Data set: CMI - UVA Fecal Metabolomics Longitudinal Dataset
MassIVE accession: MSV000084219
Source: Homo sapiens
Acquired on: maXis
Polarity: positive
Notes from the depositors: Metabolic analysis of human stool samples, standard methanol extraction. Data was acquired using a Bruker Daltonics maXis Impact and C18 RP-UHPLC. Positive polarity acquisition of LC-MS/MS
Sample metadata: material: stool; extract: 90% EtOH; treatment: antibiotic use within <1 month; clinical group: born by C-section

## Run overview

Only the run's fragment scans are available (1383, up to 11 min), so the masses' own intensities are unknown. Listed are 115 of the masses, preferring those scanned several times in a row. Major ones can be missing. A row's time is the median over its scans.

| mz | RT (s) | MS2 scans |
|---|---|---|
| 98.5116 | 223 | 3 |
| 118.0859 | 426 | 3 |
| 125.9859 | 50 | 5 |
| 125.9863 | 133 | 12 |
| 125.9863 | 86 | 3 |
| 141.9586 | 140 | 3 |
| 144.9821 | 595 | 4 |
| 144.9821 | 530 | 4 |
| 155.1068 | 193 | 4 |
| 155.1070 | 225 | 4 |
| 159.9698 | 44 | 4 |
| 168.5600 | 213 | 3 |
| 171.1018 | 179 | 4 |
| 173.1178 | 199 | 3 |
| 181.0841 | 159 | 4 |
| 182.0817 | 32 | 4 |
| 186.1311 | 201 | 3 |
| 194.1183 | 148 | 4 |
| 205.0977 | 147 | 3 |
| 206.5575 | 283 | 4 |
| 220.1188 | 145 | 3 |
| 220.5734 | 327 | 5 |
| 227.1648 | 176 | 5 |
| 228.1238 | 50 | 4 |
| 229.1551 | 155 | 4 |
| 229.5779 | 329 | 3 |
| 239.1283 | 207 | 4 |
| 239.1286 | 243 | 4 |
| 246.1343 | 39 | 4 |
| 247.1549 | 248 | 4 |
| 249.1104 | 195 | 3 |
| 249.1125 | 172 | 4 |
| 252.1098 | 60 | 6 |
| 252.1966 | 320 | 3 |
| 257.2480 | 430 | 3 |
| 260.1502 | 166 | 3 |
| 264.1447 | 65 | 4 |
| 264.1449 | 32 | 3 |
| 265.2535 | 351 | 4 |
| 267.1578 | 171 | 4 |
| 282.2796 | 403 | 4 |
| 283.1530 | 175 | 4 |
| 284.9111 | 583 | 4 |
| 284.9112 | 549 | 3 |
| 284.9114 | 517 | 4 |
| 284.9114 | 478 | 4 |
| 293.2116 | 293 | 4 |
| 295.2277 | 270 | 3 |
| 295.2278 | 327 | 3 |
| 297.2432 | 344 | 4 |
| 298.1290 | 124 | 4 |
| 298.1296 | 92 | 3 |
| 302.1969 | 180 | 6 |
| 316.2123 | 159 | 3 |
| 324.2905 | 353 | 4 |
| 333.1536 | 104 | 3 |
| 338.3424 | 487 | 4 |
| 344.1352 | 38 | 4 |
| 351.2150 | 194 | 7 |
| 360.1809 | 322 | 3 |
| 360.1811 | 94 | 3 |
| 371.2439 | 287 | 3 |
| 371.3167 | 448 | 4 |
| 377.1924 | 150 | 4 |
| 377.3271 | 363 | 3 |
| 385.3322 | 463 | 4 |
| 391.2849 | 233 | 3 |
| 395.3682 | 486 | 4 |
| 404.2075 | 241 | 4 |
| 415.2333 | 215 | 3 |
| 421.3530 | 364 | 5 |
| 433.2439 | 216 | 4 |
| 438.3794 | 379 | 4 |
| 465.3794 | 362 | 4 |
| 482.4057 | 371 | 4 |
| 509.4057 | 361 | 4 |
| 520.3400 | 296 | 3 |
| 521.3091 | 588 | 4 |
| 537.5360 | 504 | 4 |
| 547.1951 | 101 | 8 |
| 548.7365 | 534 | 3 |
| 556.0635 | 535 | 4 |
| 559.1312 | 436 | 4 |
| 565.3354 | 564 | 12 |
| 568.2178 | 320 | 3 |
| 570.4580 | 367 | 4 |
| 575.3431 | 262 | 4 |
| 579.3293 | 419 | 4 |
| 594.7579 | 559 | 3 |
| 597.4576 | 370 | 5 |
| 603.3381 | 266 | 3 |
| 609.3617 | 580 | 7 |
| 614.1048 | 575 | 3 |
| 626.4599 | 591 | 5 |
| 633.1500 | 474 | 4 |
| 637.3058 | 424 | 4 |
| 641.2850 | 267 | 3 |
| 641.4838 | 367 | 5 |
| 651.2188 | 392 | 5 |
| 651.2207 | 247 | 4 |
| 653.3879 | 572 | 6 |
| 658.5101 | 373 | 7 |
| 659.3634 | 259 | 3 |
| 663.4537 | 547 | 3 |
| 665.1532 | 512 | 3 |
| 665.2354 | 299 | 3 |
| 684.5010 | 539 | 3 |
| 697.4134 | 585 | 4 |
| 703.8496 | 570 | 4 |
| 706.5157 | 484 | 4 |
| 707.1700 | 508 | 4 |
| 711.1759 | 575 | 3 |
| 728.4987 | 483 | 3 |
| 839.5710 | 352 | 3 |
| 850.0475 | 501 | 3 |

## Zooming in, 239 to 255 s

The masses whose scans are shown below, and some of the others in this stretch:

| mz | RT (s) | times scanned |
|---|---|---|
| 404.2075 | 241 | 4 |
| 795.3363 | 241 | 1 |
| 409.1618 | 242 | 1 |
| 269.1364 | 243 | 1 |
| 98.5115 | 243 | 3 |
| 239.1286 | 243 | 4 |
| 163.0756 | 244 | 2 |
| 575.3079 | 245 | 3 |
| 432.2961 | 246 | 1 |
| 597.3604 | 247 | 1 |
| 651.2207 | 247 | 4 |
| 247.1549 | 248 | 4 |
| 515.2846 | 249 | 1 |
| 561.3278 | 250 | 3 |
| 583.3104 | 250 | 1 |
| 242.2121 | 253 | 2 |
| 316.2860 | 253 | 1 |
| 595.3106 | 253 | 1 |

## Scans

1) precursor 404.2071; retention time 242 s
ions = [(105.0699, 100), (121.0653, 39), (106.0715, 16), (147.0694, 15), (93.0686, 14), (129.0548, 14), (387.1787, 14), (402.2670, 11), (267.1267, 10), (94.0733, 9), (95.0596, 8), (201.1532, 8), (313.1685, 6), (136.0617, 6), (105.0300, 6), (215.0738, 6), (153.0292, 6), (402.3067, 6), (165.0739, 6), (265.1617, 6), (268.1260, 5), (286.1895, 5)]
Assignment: Ion formula probably C23H26N5O2+. (p = 0.57).
Candidates for C23H27N5O3 [M+H-H2O]+, with the chance of each: 0.21 Prazobind, COc1cc2nc(N3CCN(C(=O)C4=CC5C=CC4CC5)CC3)nc(N)c2cc1OC; 0.79 none of these
Fragment ions: 387.1787 = C23H23N4O2+; 313.1685 = C22H21N2+; 136.0617 = C5H6N5+; 121.0653 = C8H9O+; 105.0699 = C8H9+; 95.0596 = C5H7N2+

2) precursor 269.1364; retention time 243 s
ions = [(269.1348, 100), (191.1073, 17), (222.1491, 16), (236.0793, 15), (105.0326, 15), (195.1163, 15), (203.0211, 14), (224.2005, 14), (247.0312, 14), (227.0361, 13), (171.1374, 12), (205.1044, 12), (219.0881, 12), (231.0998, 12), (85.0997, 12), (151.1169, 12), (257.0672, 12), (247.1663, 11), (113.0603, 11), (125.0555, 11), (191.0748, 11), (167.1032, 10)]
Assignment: Ion formula probably C12H22NaO5+. This ion alone may not settle the call.

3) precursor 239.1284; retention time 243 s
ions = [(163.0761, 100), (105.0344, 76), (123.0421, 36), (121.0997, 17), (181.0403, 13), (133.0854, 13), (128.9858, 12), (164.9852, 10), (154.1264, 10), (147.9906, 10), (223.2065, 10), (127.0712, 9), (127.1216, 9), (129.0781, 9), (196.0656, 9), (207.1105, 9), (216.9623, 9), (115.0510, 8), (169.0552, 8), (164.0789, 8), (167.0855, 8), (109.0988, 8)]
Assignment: C13H19O4+; most likely C13H18O4 as [M+H]+. No structure assigned. (p = 0.82).
Candidates for C13H18O4 [M+H]+, with the chance of each: 0.04 4-(2-hydroxyethoxy)butyl benzoate, O=C(OCCCCOCCO)c1ccccc1; 0.04 (2,4-dihydroxy-3-methylpentyl) benzoate, CC(O)C(C)C(O)COC(=O)c1ccccc1; 0.03 2-(2-hydroxypropoxy)propyl benzoate, CC(O)COC(C)COC(=O)c1ccccc1; 0.89 none of these
Fragment ions: 167.0855 = C13H11+; 163.0761 = C10H11O2+; 133.0854 = C6H13O3+; 105.0344 = C7H5O+

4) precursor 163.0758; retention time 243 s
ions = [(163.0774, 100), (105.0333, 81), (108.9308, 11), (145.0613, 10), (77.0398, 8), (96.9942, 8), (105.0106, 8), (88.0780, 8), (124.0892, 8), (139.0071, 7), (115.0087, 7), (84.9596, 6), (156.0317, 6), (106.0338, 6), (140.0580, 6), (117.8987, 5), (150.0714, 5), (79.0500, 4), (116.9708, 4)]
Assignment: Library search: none. Tentative formulas, best first: C10H11O2+ 0.23.

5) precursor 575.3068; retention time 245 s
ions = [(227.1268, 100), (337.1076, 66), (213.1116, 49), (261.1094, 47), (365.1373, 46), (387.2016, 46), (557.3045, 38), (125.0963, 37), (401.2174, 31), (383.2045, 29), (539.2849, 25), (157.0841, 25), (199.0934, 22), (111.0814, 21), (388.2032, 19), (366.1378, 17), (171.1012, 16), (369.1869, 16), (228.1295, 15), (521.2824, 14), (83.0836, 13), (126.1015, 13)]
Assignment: The ion is C28H47O12+. This scan alone may not settle the call.

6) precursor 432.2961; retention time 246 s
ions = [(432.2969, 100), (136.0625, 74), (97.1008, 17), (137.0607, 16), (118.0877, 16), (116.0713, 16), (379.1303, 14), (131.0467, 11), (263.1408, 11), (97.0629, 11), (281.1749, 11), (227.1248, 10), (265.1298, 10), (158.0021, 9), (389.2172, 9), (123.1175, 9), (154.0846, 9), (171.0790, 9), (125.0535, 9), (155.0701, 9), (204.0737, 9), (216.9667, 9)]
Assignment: C23H38N5O3+; most likely C23H37N5O3 as [M+H]+. No structure assigned. This scan alone may not settle the call. (p = 0.74).
Fragment ions: 432.2969 = C23H38N5O3+ precursor; 281.1749 = C14H23N3O3+•; 265.1298 = C12H17N4O3+; 227.1248 = C10H17N3O3+•; 171.0790 = C10H9N3+•; 155.0701 = C8H11O3+; 154.0846 = C6H10N4O+•; 137.0607 = C8H9O2+; 136.0625 = C5H6N5+; 131.0467 = C7H5N3+•; 123.1175 = C9H15+; 116.0713 = C5H10NO2+; 97.1008 = C7H13+

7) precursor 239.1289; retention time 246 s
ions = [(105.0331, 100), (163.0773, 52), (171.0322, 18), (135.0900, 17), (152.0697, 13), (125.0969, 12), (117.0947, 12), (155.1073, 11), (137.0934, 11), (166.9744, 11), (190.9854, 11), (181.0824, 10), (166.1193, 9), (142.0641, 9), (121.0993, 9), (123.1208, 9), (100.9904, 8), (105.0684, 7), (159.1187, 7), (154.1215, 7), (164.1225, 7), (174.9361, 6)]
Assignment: The ion is C13H19O4+. This scan alone may not settle the call. Much of the strong signal is not assigned to this ion.

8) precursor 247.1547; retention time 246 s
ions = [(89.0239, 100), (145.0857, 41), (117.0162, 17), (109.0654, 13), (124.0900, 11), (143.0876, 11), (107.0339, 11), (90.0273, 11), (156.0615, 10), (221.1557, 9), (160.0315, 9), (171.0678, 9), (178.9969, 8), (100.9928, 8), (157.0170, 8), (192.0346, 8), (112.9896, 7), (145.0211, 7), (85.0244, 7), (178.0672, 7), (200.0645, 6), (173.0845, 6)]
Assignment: C12H23O5+; most likely C12H22O5 as [M+H]+. No structure assigned. (p = 0.72).
Candidates for C12H22O5 [M+H]+, with the chance of each: 0.20 butyl 2-(2-butoxy-2-oxoethoxy)acetate, CCCCOC(=O)COCC(=O)OCCCC; 0.13 dibutyl (s)-malate, CCCCOC(=O)CC(O)C(=O)OCCCC; 0.67 none of these
Fragment ions: 145.0857 = C7H13O3+; 109.0654 = C7H9O+; 107.0339 = C3H7O4+; 89.0239 = C3H5O3+

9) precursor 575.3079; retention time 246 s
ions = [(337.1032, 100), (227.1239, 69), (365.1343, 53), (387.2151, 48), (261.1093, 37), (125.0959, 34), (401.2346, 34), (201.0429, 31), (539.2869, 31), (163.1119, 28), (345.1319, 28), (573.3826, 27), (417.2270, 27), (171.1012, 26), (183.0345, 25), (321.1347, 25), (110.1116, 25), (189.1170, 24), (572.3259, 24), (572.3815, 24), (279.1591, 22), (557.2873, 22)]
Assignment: The ion is C28H47O12+. This scan alone may not settle the call. Much of the strong signal is not assigned to this ion.

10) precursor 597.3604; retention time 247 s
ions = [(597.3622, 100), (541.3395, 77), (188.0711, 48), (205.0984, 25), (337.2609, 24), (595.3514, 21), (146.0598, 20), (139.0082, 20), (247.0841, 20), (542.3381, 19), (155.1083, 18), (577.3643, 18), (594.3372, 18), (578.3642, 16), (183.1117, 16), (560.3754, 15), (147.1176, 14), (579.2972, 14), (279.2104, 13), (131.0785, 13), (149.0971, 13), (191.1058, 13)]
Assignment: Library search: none. Formula: undetermined. By mass alone: 147.1176 C11H15+.

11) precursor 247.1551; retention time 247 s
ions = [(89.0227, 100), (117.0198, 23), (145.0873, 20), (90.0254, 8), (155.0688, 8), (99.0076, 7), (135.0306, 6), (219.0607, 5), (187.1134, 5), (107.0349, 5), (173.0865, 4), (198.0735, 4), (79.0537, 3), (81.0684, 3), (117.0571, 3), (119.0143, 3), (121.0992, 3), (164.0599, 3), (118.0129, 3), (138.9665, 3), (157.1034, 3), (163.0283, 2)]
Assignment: C12H23O5+; most likely C12H22O5 as [M+H]+. No structure assigned. This scan alone may not settle the call. (p = 0.73).
Candidates for C12H22O5 [M+H]+, with the chance of each: 0.31 butyl 2-(2-butoxy-2-oxoethoxy)acetate, CCCCOC(=O)COCC(=O)OCCCC; 0.16 dibutyl (s)-malate, CCCCOC(=O)CC(O)C(=O)OCCCC; 0.53 none of these
Fragment ions: 99.0076 = C4H3O3+; 89.0227 = C3H5O3+

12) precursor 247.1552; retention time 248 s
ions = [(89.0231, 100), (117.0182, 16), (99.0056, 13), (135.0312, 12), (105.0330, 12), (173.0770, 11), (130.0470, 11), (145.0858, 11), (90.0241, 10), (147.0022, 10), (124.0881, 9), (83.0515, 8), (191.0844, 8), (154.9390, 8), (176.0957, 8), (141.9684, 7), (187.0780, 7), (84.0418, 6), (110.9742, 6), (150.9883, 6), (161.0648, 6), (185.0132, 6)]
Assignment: C12H23O5+; most likely C12H22O5 as [M+H]+. No structure assigned. This scan alone may not settle the call. (p = 0.81).
Candidates for C12H22O5 [M+H]+, with the chance of each: 0.17 butyl 2-(2-butoxy-2-oxoethoxy)acetate, CCCCOC(=O)COCC(=O)OCCCC; 0.06 dibutyl (s)-malate, CCCCOC(=O)CC(O)C(=O)OCCCC; 0.77 none of these
Fragment ions: 145.0858 = C7H13O3+; 117.0182 = C4H5O4+; 105.0330 = C7H5O+; 89.0231 = C3H5O3+

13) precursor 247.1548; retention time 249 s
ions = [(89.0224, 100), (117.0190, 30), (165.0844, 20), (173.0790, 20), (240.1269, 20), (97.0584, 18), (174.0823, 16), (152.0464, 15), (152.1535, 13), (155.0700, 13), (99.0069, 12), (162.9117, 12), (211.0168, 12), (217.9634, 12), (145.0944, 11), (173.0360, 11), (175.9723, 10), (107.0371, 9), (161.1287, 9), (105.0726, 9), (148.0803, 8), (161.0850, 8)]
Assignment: C12H23O5+; most likely C12H22O5 as [M+H]+. No structure assigned. Much of the strong signal is not assigned to this ion.

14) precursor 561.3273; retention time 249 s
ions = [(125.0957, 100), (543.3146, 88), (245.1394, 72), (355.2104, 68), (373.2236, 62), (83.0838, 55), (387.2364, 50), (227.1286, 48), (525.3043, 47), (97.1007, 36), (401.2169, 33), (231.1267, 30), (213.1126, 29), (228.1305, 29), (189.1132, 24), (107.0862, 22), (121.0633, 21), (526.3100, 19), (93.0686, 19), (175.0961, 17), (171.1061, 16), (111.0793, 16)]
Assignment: Ion formula probably C28H49O11+.
Fragment ions: 543.3146 = C28H47O10+; 525.3043 = C28H45O9+; 401.2169 = C20H33O8+; 387.2364 = C20H35O7+; 373.2236 = C19H33O7+; 355.2104 = C19H31O6+; 245.1394 = C12H21O5+; 227.1286 = C12H19O4+; 213.1126 = C11H17O4+; 189.1132 = C9H17O4+; 175.0961 = C8H15O4+; 125.0957 = C8H13O+; 111.0793 = C7H11O+; 107.0862 = C8H11+; 97.1007 = C7H13+

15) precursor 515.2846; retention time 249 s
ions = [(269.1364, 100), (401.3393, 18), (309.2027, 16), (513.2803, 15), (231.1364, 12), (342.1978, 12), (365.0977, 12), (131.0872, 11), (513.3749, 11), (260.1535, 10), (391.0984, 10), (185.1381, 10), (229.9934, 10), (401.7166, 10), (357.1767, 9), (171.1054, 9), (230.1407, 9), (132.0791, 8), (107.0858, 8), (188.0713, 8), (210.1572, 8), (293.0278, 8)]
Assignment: Comes out with scan 8, and together they fit one molecule, C12H22O5, as [M+H]+ there and [2M+Na]+ here. The ion is then C24H44NaO10+.
Fragment ions: 357.1767 = C14H29O10+; 309.2027 = C16H30NaO4+; 107.0858 = C8H11+

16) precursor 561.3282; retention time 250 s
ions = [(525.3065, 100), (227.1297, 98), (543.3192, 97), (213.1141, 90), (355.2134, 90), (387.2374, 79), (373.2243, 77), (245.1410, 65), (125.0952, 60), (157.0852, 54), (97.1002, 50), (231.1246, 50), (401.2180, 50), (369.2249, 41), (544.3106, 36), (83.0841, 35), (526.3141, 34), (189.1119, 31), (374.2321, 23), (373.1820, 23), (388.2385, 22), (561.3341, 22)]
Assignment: Ion formula probably C28H49O11+.
Fragment ions: 543.3192 = C28H47O10+; 526.3141 = C28H46O9+•; 525.3065 = C28H45O9+; 401.2180 = C20H33O8+; 387.2374 = C20H35O7+; 369.2249 = C20H33O6+; 355.2134 = C19H31O6+; 189.1119 = C9H17O4+; 157.0852 = C8H13O3+; 125.0952 = C8H13O+; 97.1002 = C7H13+

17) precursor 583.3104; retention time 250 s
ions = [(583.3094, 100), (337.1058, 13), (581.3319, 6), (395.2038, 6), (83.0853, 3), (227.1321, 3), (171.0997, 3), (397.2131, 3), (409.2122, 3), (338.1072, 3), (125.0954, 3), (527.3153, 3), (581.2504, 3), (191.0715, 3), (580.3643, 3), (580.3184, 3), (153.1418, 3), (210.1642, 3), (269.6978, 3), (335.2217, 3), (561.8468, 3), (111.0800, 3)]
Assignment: The ion is C28H48NaO11+. This ion alone may not settle the call.

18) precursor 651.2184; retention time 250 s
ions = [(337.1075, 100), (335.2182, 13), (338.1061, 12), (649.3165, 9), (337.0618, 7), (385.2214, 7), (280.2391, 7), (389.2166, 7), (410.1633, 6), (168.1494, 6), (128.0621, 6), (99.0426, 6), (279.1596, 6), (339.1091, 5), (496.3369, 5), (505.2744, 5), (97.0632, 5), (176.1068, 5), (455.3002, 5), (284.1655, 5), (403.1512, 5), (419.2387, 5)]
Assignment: Ion formula probably C36H36NaO10+. This scan alone may not settle the call. (p = 0.65).
Fragment ions: 419.2387 = C31H31O+; 337.1075 = C20H17O5+; 279.1596 = C16H23O4+; 99.0426 = C3H8NaO2+; 97.0632 = C4H10NaO+

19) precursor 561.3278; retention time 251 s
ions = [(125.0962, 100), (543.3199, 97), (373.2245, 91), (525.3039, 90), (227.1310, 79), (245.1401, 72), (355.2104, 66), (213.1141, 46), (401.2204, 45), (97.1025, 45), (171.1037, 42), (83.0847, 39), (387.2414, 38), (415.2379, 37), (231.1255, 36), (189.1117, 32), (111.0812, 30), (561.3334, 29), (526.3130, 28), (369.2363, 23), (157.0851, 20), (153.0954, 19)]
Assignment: The ion is C28H49O11+. This scan alone may not settle the call.

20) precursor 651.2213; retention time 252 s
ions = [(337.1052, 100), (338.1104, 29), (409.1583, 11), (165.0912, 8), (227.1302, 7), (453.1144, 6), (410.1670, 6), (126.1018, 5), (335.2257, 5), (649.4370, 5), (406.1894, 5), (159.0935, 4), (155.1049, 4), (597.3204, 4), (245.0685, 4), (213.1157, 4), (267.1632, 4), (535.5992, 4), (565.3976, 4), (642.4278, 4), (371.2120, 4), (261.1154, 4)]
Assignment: Ion formula probably C36H36NaO10+. (p = 0.60).
Fragment ions: 453.1144 = C22H22NaO9+; 409.1583 = C29H22NaO+; 165.0912 = C10H13O2+; 155.1049 = C7H16NaO2+

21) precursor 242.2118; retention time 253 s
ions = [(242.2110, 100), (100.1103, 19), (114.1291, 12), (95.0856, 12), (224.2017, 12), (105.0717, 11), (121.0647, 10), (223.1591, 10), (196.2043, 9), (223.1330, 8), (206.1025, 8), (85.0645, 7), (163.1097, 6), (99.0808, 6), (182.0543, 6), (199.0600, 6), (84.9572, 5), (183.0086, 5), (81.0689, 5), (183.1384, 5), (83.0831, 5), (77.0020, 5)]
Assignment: C14H28NO2+; most likely C14H27NO2 as [M+H]+. No structure assigned.

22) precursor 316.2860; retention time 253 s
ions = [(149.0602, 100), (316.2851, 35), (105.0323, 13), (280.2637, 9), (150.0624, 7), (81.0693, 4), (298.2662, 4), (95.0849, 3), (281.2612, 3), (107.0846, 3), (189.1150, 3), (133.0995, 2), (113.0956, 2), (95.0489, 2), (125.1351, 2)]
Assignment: Ion formula probably C18H38NO3+.

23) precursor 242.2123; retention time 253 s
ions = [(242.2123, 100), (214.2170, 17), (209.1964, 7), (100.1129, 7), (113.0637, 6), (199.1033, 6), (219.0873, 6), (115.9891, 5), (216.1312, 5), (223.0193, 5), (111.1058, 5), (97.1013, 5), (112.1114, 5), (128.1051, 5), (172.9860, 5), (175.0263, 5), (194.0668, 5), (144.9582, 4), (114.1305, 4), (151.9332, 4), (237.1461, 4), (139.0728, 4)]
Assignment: The ion is C14H28NO2+.

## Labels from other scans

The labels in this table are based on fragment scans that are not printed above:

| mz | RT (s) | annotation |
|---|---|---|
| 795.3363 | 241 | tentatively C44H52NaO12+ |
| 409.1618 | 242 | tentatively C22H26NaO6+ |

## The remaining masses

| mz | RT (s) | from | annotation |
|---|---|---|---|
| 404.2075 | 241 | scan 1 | tentatively C23H26N5O2+ |
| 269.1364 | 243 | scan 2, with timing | probably [M+Na]+ of the molecule that gives 247.1549 (C12H22O5) |
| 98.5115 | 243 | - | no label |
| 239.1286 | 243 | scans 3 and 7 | probably C13H18O4 [M+H]+ |
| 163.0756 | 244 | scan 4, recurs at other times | no label (perhaps background, or a peak's tail) |
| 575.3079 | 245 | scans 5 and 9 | probably C28H47O12+ |
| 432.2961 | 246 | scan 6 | probably C23H37N5O3 [M+H]+ |
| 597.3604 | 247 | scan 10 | no label |
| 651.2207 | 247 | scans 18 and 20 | tentatively C36H36NaO10+ |
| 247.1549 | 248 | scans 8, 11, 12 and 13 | probably C12H22O5 [M+H]+ |
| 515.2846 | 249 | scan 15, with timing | probably [2M+Na]+ of the molecule that gives 247.1549 (C12H22O5) |
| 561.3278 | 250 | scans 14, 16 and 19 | tentatively C28H49O11+ |
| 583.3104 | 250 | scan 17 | probably C28H48NaO11+ |
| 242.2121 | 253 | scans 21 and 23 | probably C14H27NO2 [M+H]+ |
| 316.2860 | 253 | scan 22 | tentatively C18H38NO3+ |
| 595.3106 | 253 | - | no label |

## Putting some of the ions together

- At 248 s, 3 masses probably come from one molecule, C12H22O5: 247.1549 [M+H]+, 269.1364 [M+Na]+ and 515.2846 [2M+Na]+.